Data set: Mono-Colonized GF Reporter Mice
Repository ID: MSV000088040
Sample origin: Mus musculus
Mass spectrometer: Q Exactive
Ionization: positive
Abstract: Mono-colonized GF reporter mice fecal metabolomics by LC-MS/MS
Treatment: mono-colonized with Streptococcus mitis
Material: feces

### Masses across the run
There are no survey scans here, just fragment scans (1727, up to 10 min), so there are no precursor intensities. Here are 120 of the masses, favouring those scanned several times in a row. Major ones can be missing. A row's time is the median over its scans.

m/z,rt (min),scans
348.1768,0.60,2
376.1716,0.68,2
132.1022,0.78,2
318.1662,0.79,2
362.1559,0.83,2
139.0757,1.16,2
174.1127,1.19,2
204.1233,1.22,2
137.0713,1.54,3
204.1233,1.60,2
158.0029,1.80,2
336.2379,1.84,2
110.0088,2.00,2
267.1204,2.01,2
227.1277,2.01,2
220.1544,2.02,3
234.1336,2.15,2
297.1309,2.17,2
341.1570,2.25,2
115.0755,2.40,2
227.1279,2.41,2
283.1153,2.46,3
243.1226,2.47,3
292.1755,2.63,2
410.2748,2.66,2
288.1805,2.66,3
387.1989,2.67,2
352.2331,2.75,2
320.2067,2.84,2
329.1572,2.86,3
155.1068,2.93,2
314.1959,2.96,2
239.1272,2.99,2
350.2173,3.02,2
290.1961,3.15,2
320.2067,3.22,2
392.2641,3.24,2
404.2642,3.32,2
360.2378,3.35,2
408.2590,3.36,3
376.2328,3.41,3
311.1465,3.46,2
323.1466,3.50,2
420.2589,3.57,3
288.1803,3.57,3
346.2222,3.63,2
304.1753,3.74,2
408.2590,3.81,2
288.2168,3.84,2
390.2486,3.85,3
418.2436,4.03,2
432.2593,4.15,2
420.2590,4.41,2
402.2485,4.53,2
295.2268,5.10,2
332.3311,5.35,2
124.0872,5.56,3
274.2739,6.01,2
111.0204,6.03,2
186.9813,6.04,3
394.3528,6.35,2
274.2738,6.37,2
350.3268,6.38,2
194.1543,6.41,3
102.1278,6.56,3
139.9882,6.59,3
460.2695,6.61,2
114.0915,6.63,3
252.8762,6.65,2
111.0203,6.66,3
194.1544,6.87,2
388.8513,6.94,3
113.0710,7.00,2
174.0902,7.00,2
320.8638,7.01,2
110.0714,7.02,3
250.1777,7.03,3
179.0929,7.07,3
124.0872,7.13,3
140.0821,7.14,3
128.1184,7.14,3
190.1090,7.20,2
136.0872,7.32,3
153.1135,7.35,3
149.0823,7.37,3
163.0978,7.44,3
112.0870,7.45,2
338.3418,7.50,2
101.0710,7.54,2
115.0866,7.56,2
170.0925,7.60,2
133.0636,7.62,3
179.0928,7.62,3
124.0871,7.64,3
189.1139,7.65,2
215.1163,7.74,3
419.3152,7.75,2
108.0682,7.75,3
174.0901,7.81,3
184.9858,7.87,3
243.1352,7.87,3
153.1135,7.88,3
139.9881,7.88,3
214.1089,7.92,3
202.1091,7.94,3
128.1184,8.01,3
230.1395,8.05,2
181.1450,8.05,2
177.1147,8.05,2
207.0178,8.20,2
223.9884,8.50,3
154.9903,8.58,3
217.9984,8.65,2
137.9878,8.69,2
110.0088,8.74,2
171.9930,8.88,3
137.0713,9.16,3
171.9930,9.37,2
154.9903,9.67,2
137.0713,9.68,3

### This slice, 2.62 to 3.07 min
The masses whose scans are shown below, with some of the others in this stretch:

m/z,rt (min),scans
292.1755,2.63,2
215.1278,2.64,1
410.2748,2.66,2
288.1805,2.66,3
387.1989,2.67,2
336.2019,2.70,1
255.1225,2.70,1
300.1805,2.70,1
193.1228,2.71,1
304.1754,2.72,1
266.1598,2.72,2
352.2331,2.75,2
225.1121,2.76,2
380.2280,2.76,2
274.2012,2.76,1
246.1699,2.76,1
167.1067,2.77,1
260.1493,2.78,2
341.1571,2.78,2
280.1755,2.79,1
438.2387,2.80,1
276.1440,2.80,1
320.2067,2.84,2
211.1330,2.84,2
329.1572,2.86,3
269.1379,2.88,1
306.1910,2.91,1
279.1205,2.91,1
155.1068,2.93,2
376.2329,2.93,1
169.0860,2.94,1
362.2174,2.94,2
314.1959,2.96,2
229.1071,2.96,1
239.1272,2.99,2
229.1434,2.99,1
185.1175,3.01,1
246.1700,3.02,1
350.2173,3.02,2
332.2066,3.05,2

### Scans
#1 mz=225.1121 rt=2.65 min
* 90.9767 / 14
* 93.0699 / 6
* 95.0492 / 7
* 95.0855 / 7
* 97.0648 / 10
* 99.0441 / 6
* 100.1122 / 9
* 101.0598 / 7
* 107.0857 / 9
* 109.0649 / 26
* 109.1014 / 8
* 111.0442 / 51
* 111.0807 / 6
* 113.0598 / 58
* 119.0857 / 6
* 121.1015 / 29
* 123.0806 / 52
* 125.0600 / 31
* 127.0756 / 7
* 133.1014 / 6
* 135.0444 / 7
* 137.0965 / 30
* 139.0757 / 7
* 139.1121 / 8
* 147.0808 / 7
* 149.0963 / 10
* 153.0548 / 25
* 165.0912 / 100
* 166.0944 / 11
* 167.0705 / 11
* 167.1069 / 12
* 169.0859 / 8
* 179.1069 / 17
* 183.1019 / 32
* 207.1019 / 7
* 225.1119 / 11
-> The ion is C12H17O4+. Confidence 1.00.
Fragment ions: 93.0699 C7H9+ loss of C5H8O4 | 95.0492 C6H7O+ loss of C6H10O3 | 95.0855 C7H11+ loss of C5H6O4 | 97.0648 C6H9O+ loss of C6H8O3 | 99.0441 C5H7O2+ loss of C7H10O2 | 101.0598 C5H9O2+ loss of C7H8O2 | 107.0857 C8H11+ loss of C4H6O4 | 109.0649 C7H9O+ loss of C5H8O3 | 109.1014 C8H13+ loss of C4H4O4 | 111.0442 C6H7O2+ loss of C6H10O2 | 111.0807 C7H11O+ loss of C5H6O3 | 113.0598 C6H9O2+ loss of C6H8O2 | 119.0857 C9H11+ loss of C3H6O4 | 121.1015 C9H13+ loss of C3H4O4 | 125.0600 C7H9O2+ loss of C5H8O2 | 127.0756 C7H11O2+ loss of C5H6O2 | 133.1014 C10H13+ loss of C2H4O4 | 135.0444 C8H7O2+ loss of C4H10O2 | 137.0965 C9H13O+ loss of C3H4O3 | 139.0757 C8H11O2+ loss of C4H6O2 | 139.1121 C9H15O+ loss of C3H2O3 | 147.0808 C10H11O+ loss of C2H6O3 | 149.0963 C10H13O+ loss of C2H4O3 | 153.0548 C8H9O3+ loss of C4H8O | 165.0912 C10H13O2+ loss of C2H4O2 | 167.0705 C9H11O3+ loss of C3H6O | 167.1069 C10H15O2+ loss of C2H2O2 | 169.0859 C9H13O3+ loss of C3H4O | 179.1069 C11H15O2+ loss of CH2O2 | 183.1019 C10H15O3+ loss of C2H2O | 207.1019 C12H15O3+ loss of H2O | 225.1119 precursor

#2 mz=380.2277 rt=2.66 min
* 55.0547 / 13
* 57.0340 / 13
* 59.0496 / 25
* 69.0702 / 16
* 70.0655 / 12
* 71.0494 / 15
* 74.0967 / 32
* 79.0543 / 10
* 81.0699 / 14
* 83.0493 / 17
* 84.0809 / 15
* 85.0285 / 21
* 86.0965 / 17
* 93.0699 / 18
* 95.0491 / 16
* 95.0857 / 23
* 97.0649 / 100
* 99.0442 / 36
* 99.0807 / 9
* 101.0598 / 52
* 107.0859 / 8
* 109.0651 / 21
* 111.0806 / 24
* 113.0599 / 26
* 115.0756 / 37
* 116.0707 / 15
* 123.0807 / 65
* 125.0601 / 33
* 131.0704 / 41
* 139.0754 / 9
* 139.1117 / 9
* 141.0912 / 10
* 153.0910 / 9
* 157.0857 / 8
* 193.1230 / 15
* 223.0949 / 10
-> The ion is C17H34NO8+. Confidence 0.97.
Fragment ions: 55.0547 C4H7+ | 57.0340 C3H5O+ | 59.0496 C3H7O+ | 69.0702 C5H9+ | 71.0494 C4H7O+ | 79.0543 C6H7+ | 81.0699 C6H9+ | 83.0493 C5H7O+ | 85.0285 C4H5O2+ | 93.0699 C7H9+ | 95.0491 C6H7O+ | 95.0857 C7H11+ | 97.0649 C6H9O+ | 99.0442 C5H7O2+ | 99.0807 C6H11O+ | 101.0598 C5H9O2+ | 107.0859 C8H11+ | 109.0651 C7H9O+ | 111.0806 C7H11O+ | 113.0599 C6H9O2+ | 115.0756 C6H11O2+ | 125.0601 C7H9O2+ | 131.0704 C6H11O3+ | 139.0754 C8H11O2+ | 139.1117 C9H15O+ | 141.0912 C8H13O2+ | 153.0910 C9H13O2+ | 157.0857 C8H13O3+ | 193.1230 C12H17O2+

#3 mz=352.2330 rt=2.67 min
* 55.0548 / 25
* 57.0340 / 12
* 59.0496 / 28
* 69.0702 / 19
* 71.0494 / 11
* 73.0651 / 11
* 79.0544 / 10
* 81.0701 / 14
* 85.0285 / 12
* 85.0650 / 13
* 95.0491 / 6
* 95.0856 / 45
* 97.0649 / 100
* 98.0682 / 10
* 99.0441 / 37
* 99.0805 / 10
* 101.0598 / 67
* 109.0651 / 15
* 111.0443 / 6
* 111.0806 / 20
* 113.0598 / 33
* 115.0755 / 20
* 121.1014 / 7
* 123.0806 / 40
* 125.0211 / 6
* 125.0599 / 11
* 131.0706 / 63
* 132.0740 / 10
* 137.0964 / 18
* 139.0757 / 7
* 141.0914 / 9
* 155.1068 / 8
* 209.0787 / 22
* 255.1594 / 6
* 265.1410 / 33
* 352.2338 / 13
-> Ion C16H34NO7+, likely [M+NH4]+ of C16H30O7; structure open. Confidence 0.94. Class: Organooxygen compounds.
Fragment ions: 55.0548 C4H7+ | 57.0340 C3H5O+ | 59.0496 C3H7O+ | 69.0702 C5H9+ | 71.0494 C4H7O+ | 73.0651 C4H9O+ | 79.0544 C6H7+ | 81.0701 C6H9+ | 85.0285 C4H5O2+ | 85.0650 C5H9O+ | 95.0491 C6H7O+ | 95.0856 C7H11+ | 97.0649 C6H9O+ | 99.0441 C5H7O2+ | 99.0805 C6H11O+ | 101.0598 C5H9O2+ | 109.0651 C7H9O+ | 111.0443 C6H7O2+ | 111.0806 C7H11O+ | 113.0598 C6H9O2+ | 115.0755 C6H11O2+ | 121.1014 C9H13+ | 125.0599 C7H9O2+ | 131.0706 C6H11O3+ | 137.0964 C9H13O+ | 139.0757 C8H11O2+ | 141.0914 C8H13O2+ | 155.1068 C9H15O2+ | 255.1594 C14H23O4+ | 352.2338 precursor

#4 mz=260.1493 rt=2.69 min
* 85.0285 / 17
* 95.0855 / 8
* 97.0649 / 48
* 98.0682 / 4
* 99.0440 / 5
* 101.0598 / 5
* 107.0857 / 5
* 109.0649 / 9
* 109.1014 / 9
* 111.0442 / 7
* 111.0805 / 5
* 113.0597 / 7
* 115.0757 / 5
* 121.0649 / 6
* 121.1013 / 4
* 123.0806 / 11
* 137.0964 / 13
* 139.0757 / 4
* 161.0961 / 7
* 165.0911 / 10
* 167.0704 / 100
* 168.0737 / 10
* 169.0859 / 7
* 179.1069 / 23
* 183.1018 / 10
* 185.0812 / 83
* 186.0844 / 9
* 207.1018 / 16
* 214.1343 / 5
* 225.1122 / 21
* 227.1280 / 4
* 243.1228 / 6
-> The ion is C12H22NO5+. Confidence 1.00.
Fragment ions: 85.0285 C4H5O2+ loss of C8H17NO3 | 95.0855 C7H11+ loss of C5H11NO5 | 97.0649 C6H9O+ loss of C6H13NO4 | 99.0440 C5H7O2+ loss of C7H15NO3 | 101.0598 C5H9O2+ loss of C7H13NO3 | 107.0857 C8H11+ loss of C4H11NO5 | 109.0649 C7H9O+ loss of C5H13NO4 | 109.1014 C8H13+ loss of C4H9NO5 | 111.0442 C6H7O2+ loss of C6H15NO3 | 111.0805 C7H11O+ loss of C5H11NO4 | 113.0597 C6H9O2+ loss of C6H13NO3 | 115.0757 C6H11O2+ loss of C6H11NO3 | 121.0649 C8H9O+ | 137.0964 C9H13O+ loss of C3H9NO4 | 161.0961 C11H13O+ | 165.0911 C10H13O2+ | 167.0704 C9H11O3+ | 169.0859 C9H13O3+ loss of C3H9NO2 | 179.1069 C11H15O2+ | 183.1018 C10H15O3+ loss of C2H7NO2 | 185.0812 C9H13O4+ loss of C3H9NO | 207.1018 C12H15O3+ loss of 2 H2O + NH3 | 225.1122 C12H17O4+ loss of H2O + NH3 | 243.1228 C12H19O5+ loss of NH3

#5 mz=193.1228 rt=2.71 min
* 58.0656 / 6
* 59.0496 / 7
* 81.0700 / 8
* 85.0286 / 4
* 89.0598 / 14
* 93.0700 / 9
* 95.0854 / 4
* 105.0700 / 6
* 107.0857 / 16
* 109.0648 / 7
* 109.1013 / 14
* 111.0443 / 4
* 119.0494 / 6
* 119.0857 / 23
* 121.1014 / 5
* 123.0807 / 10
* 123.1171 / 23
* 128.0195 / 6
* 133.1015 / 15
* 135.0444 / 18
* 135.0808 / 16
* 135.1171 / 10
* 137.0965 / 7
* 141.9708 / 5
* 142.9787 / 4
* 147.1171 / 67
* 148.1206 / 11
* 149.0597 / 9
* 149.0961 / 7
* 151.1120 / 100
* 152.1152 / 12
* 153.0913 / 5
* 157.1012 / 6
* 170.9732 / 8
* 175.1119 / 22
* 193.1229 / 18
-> The ion is C12H17O2+. Confidence 1.00.
Fragment ions: 59.0496 C3H7O+ loss of C9H10O | 81.0700 C6H9+ loss of C6H8O2 | 85.0286 C4H5O2+ loss of C8H12 | 93.0700 C7H9+ loss of C5H8O2 | 105.0700 C8H9+ loss of C4H8O2 | 107.0857 C8H11+ loss of C4H6O2 | 109.0648 C7H9O+ loss of C5H8O | 109.1013 C8H13+ loss of C4H4O2 | 111.0443 C6H7O2+ loss of C6H10 | 119.0494 C8H7O+ loss of C4H10O | 119.0857 C9H11+ loss of C3H6O2 | 121.1014 C9H13+ loss of C3H4O2 | 123.1171 C9H15+ loss of C3H2O2 | 133.1015 C10H13+ loss of C2H4O2 | 135.0444 C8H7O2+ loss of C4H10 | 135.0808 C9H11O+ loss of C3H6O | 135.1171 C10H15+ loss of C2H2O2 | 137.0965 C9H13O+ loss of C3H4O | 147.1171 C11H15+ loss of CH2O2 | 149.0597 C9H9O2+ loss of C3H8 | 149.0961 C10H13O+ loss of C2H4O | 151.1120 C10H15O+ loss of C2H2O | 153.0913 C9H13O2+ loss of C3H4 | 157.1012 C12H13+ loss of 2 H2O | 175.1119 C12H15O+ loss of H2O | 193.1229 precursor

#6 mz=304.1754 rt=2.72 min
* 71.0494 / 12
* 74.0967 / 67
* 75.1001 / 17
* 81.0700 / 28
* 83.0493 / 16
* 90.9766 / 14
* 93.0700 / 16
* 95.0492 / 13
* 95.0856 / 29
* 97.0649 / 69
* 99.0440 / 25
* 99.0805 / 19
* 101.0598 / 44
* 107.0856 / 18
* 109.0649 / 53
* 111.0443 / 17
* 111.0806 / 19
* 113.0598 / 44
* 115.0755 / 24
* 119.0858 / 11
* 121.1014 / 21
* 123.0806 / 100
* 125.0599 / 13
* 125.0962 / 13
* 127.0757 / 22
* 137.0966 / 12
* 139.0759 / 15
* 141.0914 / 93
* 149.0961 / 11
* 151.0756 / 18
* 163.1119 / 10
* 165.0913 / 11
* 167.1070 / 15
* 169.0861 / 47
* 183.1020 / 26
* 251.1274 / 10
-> The ion is C14H26NO6+. Confidence 0.97.
Fragment ions: 71.0494 C4H7O+ | 81.0700 C6H9+ | 83.0493 C5H7O+ | 93.0700 C7H9+ | 95.0492 C6H7O+ | 95.0856 C7H11+ | 97.0649 C6H9O+ | 99.0440 C5H7O2+ | 99.0805 C6H11O+ | 101.0598 C5H9O2+ | 107.0856 C8H11+ loss of C6H15NO6 | 109.0649 C7H9O+ loss of C7H17NO5 | 111.0443 C6H7O2+ loss of C8H19NO4 | 111.0806 C7H11O+ loss of C7H15NO5 | 113.0598 C6H9O2+ loss of C8H17NO4 | 115.0755 C6H11O2+ loss of C8H15NO4 | 119.0858 C9H11+ | 121.1014 C9H13+ loss of C5H13NO6 | 125.0599 C7H9O2+ loss of C7H17NO4 | 125.0962 C8H13O+ loss of C6H13NO5 | 127.0757 C7H11O2+ loss of C7H15NO4 | 137.0966 C9H13O+ loss of C5H13NO5 | 139.0759 C8H11O2+ loss of C6H15NO4 | 141.0914 C8H13O2+ loss of C6H13NO4 | 149.0961 C10H13O+ | 151.0756 C9H11O2+ | 163.1119 C11H15O+ | 165.0913 C10H13O2+ | 167.1070 C10H15O2+ loss of C4H11NO4 | 169.0861 C9H13O3+ loss of C5H13NO3 | 183.1020 C10H15O3+ loss of C4H11NO3 | 251.1274 C14H19O4+ loss of 2 H2O + NH3

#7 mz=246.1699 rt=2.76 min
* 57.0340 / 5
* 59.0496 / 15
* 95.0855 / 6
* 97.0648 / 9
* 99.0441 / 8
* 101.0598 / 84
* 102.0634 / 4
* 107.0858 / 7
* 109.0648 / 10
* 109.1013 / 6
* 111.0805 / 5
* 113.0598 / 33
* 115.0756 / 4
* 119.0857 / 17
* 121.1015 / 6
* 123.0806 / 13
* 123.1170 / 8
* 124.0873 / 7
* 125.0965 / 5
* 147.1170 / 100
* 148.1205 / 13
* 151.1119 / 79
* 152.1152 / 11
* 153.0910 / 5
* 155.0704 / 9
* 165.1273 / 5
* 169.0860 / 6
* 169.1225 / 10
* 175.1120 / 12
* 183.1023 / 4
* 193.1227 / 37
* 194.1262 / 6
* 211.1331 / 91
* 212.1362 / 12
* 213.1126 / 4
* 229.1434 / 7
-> Ion C12H24NO4+, likely [M+NH4]+ of C12H20O4; structure open. Confidence 0.98.
Fragment ions: 57.0340 C3H5O+ loss of C9H19NO3 | 59.0496 C3H7O+ loss of C9H17NO3 | 95.0855 C7H11+ loss of C5H13NO4 | 97.0648 C6H9O+ loss of C6H15NO3 | 99.0441 C5H7O2+ loss of C7H17NO2 | 101.0598 C5H9O2+ loss of C7H15NO2 | 107.0858 C8H11+ | 109.0648 C7H9O+ | 109.1013 C8H13+ loss of C4H11NO4 | 111.0805 C7H11O+ loss of C5H13NO3 | 113.0598 C6H9O2+ loss of C6H15NO2 | 119.0857 C9H11+ | 121.1015 C9H13+ | 123.1170 C9H15+ loss of C3H9NO4 | 125.0965 C8H13O+ loss of C4H11NO3 | 147.1170 C11H15+ | 151.1119 C10H15O+ | 153.0910 C9H13O2+ | 165.1273 C11H17O+ | 169.0860 C9H13O3+ | 169.1225 C10H17O2+ loss of C2H7NO2 | 175.1120 C12H15O+ | 193.1227 C12H17O2+ loss of 2 H2O + NH3 | 211.1331 C12H19O3+ loss of H2O + NH3 | 229.1434 C12H21O4+ loss of NH3

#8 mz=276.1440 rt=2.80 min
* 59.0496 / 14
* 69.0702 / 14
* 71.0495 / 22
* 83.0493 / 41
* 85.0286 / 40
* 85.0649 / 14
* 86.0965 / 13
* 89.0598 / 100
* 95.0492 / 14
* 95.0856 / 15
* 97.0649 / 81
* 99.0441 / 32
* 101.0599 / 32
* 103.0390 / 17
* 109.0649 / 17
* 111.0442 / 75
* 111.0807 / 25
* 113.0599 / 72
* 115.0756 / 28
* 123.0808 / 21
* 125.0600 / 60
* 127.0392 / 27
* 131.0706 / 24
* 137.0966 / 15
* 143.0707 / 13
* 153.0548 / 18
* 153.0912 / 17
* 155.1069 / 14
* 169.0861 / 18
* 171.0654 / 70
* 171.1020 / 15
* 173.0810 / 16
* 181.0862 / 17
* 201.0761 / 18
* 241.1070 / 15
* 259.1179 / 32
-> The ion is C12H22NO6+. Confidence 1.00.
Fragment ions: 59.0496 C3H7O+ | 69.0702 C5H9+ | 71.0495 C4H7O+ | 83.0493 C5H7O+ loss of C7H15NO5 | 85.0286 C4H5O2+ loss of C8H17NO4 | 85.0649 C5H9O+ loss of C7H13NO5 | 89.0598 C4H9O2+ loss of C8H13NO4 | 95.0492 C6H7O+ loss of C6H15NO5 | 95.0856 C7H11+ loss of C5H11NO6 | 97.0649 C6H9O+ loss of C6H13NO5 | 99.0441 C5H7O2+ loss of C7H15NO4 | 101.0599 C5H9O2+ loss of C7H13NO4 | 103.0390 C4H7O3+ loss of C8H15NO3 | 109.0649 C7H9O+ loss of C5H13NO5 | 111.0442 C6H7O2+ loss of C6H15NO4 | 111.0807 C7H11O+ loss of C5H11NO5 | 113.0599 C6H9O2+ loss of C6H13NO4 | 115.0756 C6H11O2+ loss of C6H11NO4 | 125.0600 C7H9O2+ loss of C5H13NO4 | 127.0392 C6H7O3+ loss of C6H15NO3 | 131.0706 C6H11O3+ loss of C6H11NO3 | 137.0966 C9H13O+ loss of C3H9NO5 | 143.0707 C7H11O3+ loss of C5H11NO3 | 153.0912 C9H13O2+ loss of C3H9NO4 | 155.1069 C9H15O2+ loss of C3H7NO4 | 169.0861 C9H13O3+ loss of C3H9NO3 | 171.0654 C8H11O4+ loss of C4H11NO2 | 171.1020 C9H15O3+ loss of C3H7NO3 | 173.0810 C8H13O4+ loss of C4H9NO2 | 181.0862 C10H13O3+ | 201.0761 C9H13O5+ loss of C3H9NO | 241.1070 C12H17O5+ loss of H2O + NH3 | 259.1179 C12H19O6+ loss of NH3

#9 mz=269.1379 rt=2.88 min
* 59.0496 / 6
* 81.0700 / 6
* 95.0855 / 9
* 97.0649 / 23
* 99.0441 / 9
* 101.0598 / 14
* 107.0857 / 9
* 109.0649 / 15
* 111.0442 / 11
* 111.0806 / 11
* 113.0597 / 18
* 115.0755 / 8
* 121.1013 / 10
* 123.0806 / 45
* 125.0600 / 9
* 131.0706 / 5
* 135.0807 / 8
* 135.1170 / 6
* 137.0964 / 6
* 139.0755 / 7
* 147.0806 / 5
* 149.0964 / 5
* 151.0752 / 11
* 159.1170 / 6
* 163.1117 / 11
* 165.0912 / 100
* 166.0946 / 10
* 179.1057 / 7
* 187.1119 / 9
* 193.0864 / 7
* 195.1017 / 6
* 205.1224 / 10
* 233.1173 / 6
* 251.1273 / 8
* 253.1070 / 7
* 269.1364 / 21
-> The ion is C14H21O5+. Confidence 0.99.
Fragment ions: 59.0496 C3H7O+ | 81.0700 C6H9+ loss of C8H12O5 | 95.0855 C7H11+ loss of C7H10O5 | 97.0649 C6H9O+ loss of C8H12O4 | 99.0441 C5H7O2+ loss of C9H14O3 | 101.0598 C5H9O2+ loss of C9H12O3 | 107.0857 C8H11+ loss of C6H10O5 | 109.0649 C7H9O+ loss of C7H12O4 | 111.0442 C6H7O2+ loss of C8H14O3 | 111.0806 C7H11O+ loss of C7H10O4 | 113.0597 C6H9O2+ loss of C8H12O3 | 115.0755 C6H11O2+ loss of C8H10O3 | 121.1013 C9H13+ loss of C5H8O5 | 125.0600 C7H9O2+ loss of C7H12O3 | 131.0706 C6H11O3+ loss of C8H10O2 | 135.0807 C9H11O+ loss of C5H10O4 | 135.1170 C10H15+ loss of C4H6O5 | 137.0964 C9H13O+ loss of C5H8O4 | 139.0755 C8H11O2+ loss of C6H10O3 | 147.0806 C10H11O+ loss of C4H10O4 | 149.0964 C10H13O+ loss of C4H8O4 | 151.0752 C9H11O2+ loss of C5H10O3 | 159.1170 C12H15+ loss of C2H6O5 | 163.1117 C11H15O+ loss of C3H6O4 | 165.0912 C10H13O2+ loss of C4H8O3 | 187.1119 C13H15O+ | 193.0864 C11H13O3+ loss of C3H8O2 | 195.1017 C11H15O3+ loss of C3H6O2 | 205.1224 C13H17O2+ loss of CH2O2 + H2O | 233.1173 C14H17O3+ loss of 2 H2O | 251.1273 C14H19O4+ loss of H2O | 253.1070 C13H17O5+ loss of CH4 | 269.1364 precursor

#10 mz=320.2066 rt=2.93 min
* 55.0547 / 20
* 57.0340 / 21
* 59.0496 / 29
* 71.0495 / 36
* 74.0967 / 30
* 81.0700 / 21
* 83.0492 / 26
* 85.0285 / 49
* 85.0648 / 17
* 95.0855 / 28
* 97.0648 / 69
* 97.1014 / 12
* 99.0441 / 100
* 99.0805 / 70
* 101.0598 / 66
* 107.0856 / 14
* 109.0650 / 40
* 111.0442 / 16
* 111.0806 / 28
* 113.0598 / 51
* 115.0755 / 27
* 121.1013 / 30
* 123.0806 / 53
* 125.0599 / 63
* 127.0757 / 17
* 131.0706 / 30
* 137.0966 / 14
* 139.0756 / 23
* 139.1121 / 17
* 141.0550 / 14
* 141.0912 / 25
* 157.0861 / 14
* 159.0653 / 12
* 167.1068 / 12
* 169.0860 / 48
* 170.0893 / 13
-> The ion is C15H30NO6+. Confidence 0.97.
Fragment ions: 55.0547 C4H7+ | 57.0340 C3H5O+ | 59.0496 C3H7O+ | 71.0495 C4H7O+ | 81.0700 C6H9+ | 83.0492 C5H7O+ | 85.0285 C4H5O2+ | 85.0648 C5H9O+ | 95.0855 C7H11+ | 97.0648 C6H9O+ | 97.1014 C7H13+ | 99.0441 C5H7O2+ | 99.0805 C6H11O+ | 101.0598 C5H9O2+ | 107.0856 C8H11+ | 109.0650 C7H9O+ | 111.0442 C6H7O2+ | 111.0806 C7H11O+ | 113.0598 C6H9O2+ | 115.0755 C6H11O2+ | 121.1013 C9H13+ | 125.0599 C7H9O2+ | 127.0757 C7H11O2+ loss of C8H19NO4 | 131.0706 C6H11O3+ loss of C9H19NO3 | 137.0966 C9H13O+ | 139.0756 C8H11O2+ | 139.1121 C9H15O+ loss of C6H15NO5 | 141.0550 C7H9O3+ | 141.0912 C8H13O2+ loss of C7H17NO4 | 157.0861 C8H13O3+ loss of C7H17NO3 | 159.0653 C7H11O4+ loss of C8H19NO2 | 167.1068 C10H15O2+ | 169.0860 C9H13O3+

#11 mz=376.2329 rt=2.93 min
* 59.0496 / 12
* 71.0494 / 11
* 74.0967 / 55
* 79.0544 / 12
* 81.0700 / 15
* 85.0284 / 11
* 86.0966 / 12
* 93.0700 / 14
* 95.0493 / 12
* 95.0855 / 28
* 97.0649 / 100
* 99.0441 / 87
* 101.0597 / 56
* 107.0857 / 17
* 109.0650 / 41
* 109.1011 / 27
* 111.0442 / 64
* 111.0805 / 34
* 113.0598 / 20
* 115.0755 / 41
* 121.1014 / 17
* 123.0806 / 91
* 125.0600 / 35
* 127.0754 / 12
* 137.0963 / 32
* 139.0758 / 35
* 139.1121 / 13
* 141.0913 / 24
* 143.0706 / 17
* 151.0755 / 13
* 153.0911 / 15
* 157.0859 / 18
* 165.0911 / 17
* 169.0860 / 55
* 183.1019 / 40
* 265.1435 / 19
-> The ion is C18H34NO7+. Confidence 0.98.
Fragment ions: 59.0496 C3H7O+ | 71.0494 C4H7O+ | 79.0544 C6H7+ | 81.0700 C6H9+ | 85.0284 C4H5O2+ | 93.0700 C7H9+ | 95.0493 C6H7O+ | 95.0855 C7H11+ | 97.0649 C6H9O+ | 99.0441 C5H7O2+ | 101.0597 C5H9O2+ | 107.0857 C8H11+ | 109.0650 C7H9O+ | 109.1011 C8H13+ | 111.0442 C6H7O2+ | 111.0805 C7H11O+ | 113.0598 C6H9O2+ | 115.0755 C6H11O2+ | 121.1014 C9H13+ | 125.0600 C7H9O2+ | 127.0754 C7H11O2+ | 137.0963 C9H13O+ | 139.0758 C8H11O2+ | 139.1121 C9H15O+ | 141.0913 C8H13O2+ | 143.0706 C7H11O3+ | 151.0755 C9H11O2+ | 153.0911 C9H13O2+ | 157.0859 C8H13O3+ | 165.0911 C10H13O2+ | 169.0860 C9H13O3+ | 183.1019 C10H15O3+ loss of C8H19NO4 | 265.1435 C15H21O4+

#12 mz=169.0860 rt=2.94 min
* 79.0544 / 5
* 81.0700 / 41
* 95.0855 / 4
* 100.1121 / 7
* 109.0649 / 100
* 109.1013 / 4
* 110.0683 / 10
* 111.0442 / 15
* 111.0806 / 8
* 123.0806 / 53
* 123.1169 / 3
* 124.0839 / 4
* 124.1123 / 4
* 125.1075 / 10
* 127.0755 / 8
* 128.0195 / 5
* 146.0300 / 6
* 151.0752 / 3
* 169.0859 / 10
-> The ion is C9H13O3+. Confidence 1.00.
Fragment ions: 79.0544 C6H7+ loss of C3H6O3 | 81.0700 C6H9+ loss of C3H4O3 | 95.0855 C7H11+ loss of C2H2O3 | 109.0649 C7H9O+ loss of C2H4O2 | 111.0442 C6H7O2+ loss of C3H6O | 111.0806 C7H11O+ loss of C2H2O2 | 127.0755 C7H11O2+ loss of C2H2O | 169.0859 precursor

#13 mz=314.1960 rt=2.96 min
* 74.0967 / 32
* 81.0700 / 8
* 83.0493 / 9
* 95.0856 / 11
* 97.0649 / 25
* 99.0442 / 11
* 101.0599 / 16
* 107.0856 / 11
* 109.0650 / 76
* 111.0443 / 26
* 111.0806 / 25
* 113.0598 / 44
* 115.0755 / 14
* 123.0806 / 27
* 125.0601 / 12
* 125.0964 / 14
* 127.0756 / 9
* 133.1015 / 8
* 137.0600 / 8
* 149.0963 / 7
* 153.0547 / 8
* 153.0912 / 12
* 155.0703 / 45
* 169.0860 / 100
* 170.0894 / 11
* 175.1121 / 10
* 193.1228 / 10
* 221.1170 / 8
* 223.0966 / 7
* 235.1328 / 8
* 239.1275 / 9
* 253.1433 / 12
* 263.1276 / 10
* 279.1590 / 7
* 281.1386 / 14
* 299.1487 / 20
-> The ion is C16H28NO5+. Confidence 0.94.
Fragment ions: 81.0700 C6H9+ | 83.0493 C5H7O+ | 95.0856 C7H11+ | 97.0649 C6H9O+ | 99.0442 C5H7O2+ | 101.0599 C5H9O2+ | 107.0856 C8H11+ | 109.0650 C7H9O+ | 111.0443 C6H7O2+ | 111.0806 C7H11O+ | 113.0598 C6H9O2+ | 115.0755 C6H11O2+ loss of C10H17NO3 | 125.0601 C7H9O2+ loss of C9H19NO3 | 125.0964 C8H13O+ loss of C8H15NO4 | 127.0756 C7H11O2+ loss of C9H17NO3 | 133.1015 C10H13+ loss of C6H15NO5 | 137.0600 C8H9O2+ loss of C8H19NO3 | 149.0963 C10H13O+ loss of C6H15NO4 | 153.0547 C8H9O3+ loss of C8H19NO2 | 153.0912 C9H13O2+ loss of C7H15NO3 | 155.0703 C8H11O3+ loss of C8H17NO2 | 169.0860 C9H13O3+ loss of C7H15NO2 | 193.1228 C12H17O2+ loss of C4H11NO3 | 221.1170 C13H17O3+ | 235.1328 C14H19O3+ | 239.1275 C13H19O4+ loss of C3H9NO | 253.1433 C14H21O4+ loss of C2H7NO | 279.1590 C16H23O4+ loss of H2O + NH3

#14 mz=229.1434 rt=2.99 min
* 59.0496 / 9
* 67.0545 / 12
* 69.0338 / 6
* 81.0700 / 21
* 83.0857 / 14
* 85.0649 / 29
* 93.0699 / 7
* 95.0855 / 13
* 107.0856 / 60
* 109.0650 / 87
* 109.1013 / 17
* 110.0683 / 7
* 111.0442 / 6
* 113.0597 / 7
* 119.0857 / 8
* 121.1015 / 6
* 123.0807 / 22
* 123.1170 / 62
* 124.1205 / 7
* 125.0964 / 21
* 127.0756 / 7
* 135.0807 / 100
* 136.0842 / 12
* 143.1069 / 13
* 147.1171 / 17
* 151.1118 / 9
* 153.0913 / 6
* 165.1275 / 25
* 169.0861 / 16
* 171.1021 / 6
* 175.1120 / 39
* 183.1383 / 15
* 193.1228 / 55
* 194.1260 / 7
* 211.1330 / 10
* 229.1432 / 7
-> The ion is C12H21O4+. Confidence 1.00.
Fragment ions: 59.0496 C3H7O+ loss of C9H14O3 | 67.0545 C5H7+ loss of C7H14O4 | 69.0338 C4H5O+ loss of C8H16O3 | 81.0700 C6H9+ loss of C6H12O4 | 83.0857 C6H11+ loss of C6H10O4 | 85.0649 C5H9O+ loss of C7H12O3 | 93.0699 C7H9+ loss of C5H12O4 | 95.0855 C7H11+ loss of C5H10O4 | 107.0856 C8H11+ loss of C4H10O4 | 109.0650 C7H9O+ loss of C5H12O3 | 109.1013 C8H13+ loss of C4H8O4 | 111.0442 C6H7O2+ loss of C6H14O2 | 113.0597 C6H9O2+ loss of C6H12O2 | 119.0857 C9H11+ | 121.1015 C9H13+ loss of C3H8O4 | 123.1170 C9H15+ loss of C3H6O4 | 125.0964 C8H13O+ loss of C4H8O3 | 127.0756 C7H11O2+ loss of C5H10O2 | 135.0807 C9H11O+ | 143.1069 C8H15O2+ loss of C4H6O2 | 147.1171 C11H15+ | 151.1118 C10H15O+ loss of C2H6O3 | 153.0913 C9H13O2+ loss of C3H8O2 | 165.1275 C11H17O+ loss of CH2O2 + H2O | 169.0861 C9H13O3+ loss of C3H8O | 171.1021 C9H15O3+ loss of C3H6O | 175.1120 C12H15O+ loss of 3 H2O | 183.1383 C11H19O2+ loss of CH2O2 | 193.1228 C12H17O2+ loss of 2 H2O | 211.1330 C12H19O3+ loss of H2O | 229.1432 precursor

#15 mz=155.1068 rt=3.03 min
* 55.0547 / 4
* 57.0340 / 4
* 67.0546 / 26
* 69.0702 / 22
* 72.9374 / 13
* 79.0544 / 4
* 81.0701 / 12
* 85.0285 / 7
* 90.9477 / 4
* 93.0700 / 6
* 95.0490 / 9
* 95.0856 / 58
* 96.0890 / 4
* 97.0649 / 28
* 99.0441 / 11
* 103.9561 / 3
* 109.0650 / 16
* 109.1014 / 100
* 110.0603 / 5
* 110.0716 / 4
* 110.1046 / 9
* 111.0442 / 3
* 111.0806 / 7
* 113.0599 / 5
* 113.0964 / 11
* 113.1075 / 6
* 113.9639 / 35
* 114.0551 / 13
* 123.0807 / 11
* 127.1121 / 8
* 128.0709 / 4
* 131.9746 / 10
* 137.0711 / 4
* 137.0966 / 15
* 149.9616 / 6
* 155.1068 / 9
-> Ion C9H15O2+, likely [M+H]+ of C9H14O2; structure open. Confidence 0.97.
Fragment ions: 55.0547 C4H7+ loss of C5H8O2 | 57.0340 C3H5O+ loss of C6H10O | 67.0546 C5H7+ loss of C4H8O2 | 69.0702 C5H9+ loss of C4H6O2 | 79.0544 C6H7+ loss of C3H8O2 | 81.0701 C6H9+ loss of C3H6O2 | 85.0285 C4H5O2+ loss of C5H10 | 93.0700 C7H9+ loss of C2H6O2 | 95.0490 C6H7O+ loss of C3H8O | 95.0856 C7H11+ loss of C2H4O2 | 97.0649 C6H9O+ loss of C3H6O | 99.0441 C5H7O2+ loss of C4H8 | 109.0650 C7H9O+ loss of C2H6O | 109.1014 C8H13+ loss of CH2O2 | 111.0806 C7H11O+ loss of C2H4O | 113.0599 C6H9O2+ loss of C3H6 | 113.0964 C7H13O+ loss of C2H2O | 127.1121 C8H15O+ loss of CO | 137.0966 C9H13O+ loss of H2O | 155.1068 precursor

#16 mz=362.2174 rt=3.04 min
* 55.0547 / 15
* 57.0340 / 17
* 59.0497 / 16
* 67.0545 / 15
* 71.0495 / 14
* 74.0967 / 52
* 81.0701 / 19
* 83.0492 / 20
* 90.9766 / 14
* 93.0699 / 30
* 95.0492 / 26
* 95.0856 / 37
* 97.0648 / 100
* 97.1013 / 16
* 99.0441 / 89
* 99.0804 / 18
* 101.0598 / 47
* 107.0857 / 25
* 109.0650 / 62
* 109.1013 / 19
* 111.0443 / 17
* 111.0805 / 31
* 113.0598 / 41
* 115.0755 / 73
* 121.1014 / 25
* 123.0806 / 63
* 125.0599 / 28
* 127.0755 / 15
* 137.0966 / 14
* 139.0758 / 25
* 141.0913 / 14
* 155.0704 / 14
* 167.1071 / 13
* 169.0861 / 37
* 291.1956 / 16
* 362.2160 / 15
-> The ion is C17H32NO7+. Confidence 0.96.
Fragment ions: 55.0547 C4H7+ | 57.0340 C3H5O+ | 59.0497 C3H7O+ | 67.0545 C5H7+ | 71.0495 C4H7O+ | 81.0701 C6H9+ | 83.0492 C5H7O+ | 93.0699 C7H9+ | 95.0492 C6H7O+ | 95.0856 C7H11+ | 97.0648 C6H9O+ | 97.1013 C7H13+ | 99.0441 C5H7O2+ | 99.0804 C6H11O+ | 101.0598 C5H9O2+ | 107.0857 C8H11+ | 109.0650 C7H9O+ | 109.1013 C8H13+ | 111.0443 C6H7O2+ | 111.0805 C7H11O+ | 113.0598 C6H9O2+ | 115.0755 C6H11O2+ | 121.1014 C9H13+ | 125.0599 C7H9O2+ | 127.0755 C7H11O2+ | 137.0966 C9H13O+ | 139.0758 C8H11O2+ | 141.0913 C8H13O2+ | 155.0704 C8H11O3+ | 167.1071 C10H15O2+ loss of C7H17NO5 | 169.0861 C9H13O3+ loss of C8H19NO4 | 362.2160 precursor

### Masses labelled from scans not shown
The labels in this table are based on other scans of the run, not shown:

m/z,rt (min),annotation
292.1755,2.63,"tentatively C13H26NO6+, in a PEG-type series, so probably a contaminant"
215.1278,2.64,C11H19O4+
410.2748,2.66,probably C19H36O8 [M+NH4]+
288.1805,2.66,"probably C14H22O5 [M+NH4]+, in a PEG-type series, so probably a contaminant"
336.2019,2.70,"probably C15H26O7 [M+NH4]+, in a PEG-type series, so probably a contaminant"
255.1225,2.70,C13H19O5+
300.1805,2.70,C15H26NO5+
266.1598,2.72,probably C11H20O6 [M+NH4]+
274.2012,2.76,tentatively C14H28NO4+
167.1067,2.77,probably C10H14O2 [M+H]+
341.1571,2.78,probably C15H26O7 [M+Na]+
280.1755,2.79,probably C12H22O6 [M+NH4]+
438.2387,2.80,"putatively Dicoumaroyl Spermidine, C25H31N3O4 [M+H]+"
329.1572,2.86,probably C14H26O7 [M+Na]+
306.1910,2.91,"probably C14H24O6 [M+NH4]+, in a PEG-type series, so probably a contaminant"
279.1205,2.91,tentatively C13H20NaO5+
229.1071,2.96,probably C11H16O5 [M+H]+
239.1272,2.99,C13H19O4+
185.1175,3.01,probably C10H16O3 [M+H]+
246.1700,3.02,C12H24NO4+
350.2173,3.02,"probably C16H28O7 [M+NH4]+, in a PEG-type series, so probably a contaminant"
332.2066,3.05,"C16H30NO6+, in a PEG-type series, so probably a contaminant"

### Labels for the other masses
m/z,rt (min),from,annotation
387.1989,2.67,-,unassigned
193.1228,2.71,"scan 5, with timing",probably [M+H-2H2O]+ of the molecule that gives 246.1699 (C12H20O4)
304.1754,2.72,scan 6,"C14H26NO6+, in a PEG-type series, so probably a contaminant"
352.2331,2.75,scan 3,probably C16H30O7 [M+NH4]+
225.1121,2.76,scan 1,C12H17O4+
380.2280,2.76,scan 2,"C17H34NO8+, in a PEG-type series, so probably a contaminant"
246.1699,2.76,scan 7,probably C12H20O4 [M+NH4]+
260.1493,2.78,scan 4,"C12H22NO5+, in a PEG-type series, so probably a contaminant"
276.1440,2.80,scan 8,C12H22NO6+
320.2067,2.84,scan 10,C15H30NO6+
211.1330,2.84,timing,probably [M+H-H2O]+ of the molecule that gives 246.1699 (C12H20O4)
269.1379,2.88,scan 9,C14H21O5+
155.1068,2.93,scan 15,probably C9H14O2 [M+H]+
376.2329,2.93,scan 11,"C18H34NO7+, in a PEG-type series, so probably a contaminant"
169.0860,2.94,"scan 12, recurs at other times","C9H13O3+ (perhaps background, or a peak's tail)"
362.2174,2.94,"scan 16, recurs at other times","C17H32NO7+ (perhaps background, or a peak's tail)"
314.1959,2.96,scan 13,C16H28NO5+
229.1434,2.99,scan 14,C12H21O4+

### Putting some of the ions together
- At 2.76 min, 3 masses probably come from one molecule, C12H20O4: 246.1699 [M+NH4]+, 211.1330 [M+H-H2O]+ and 193.1228 [M+H-2H2O]+.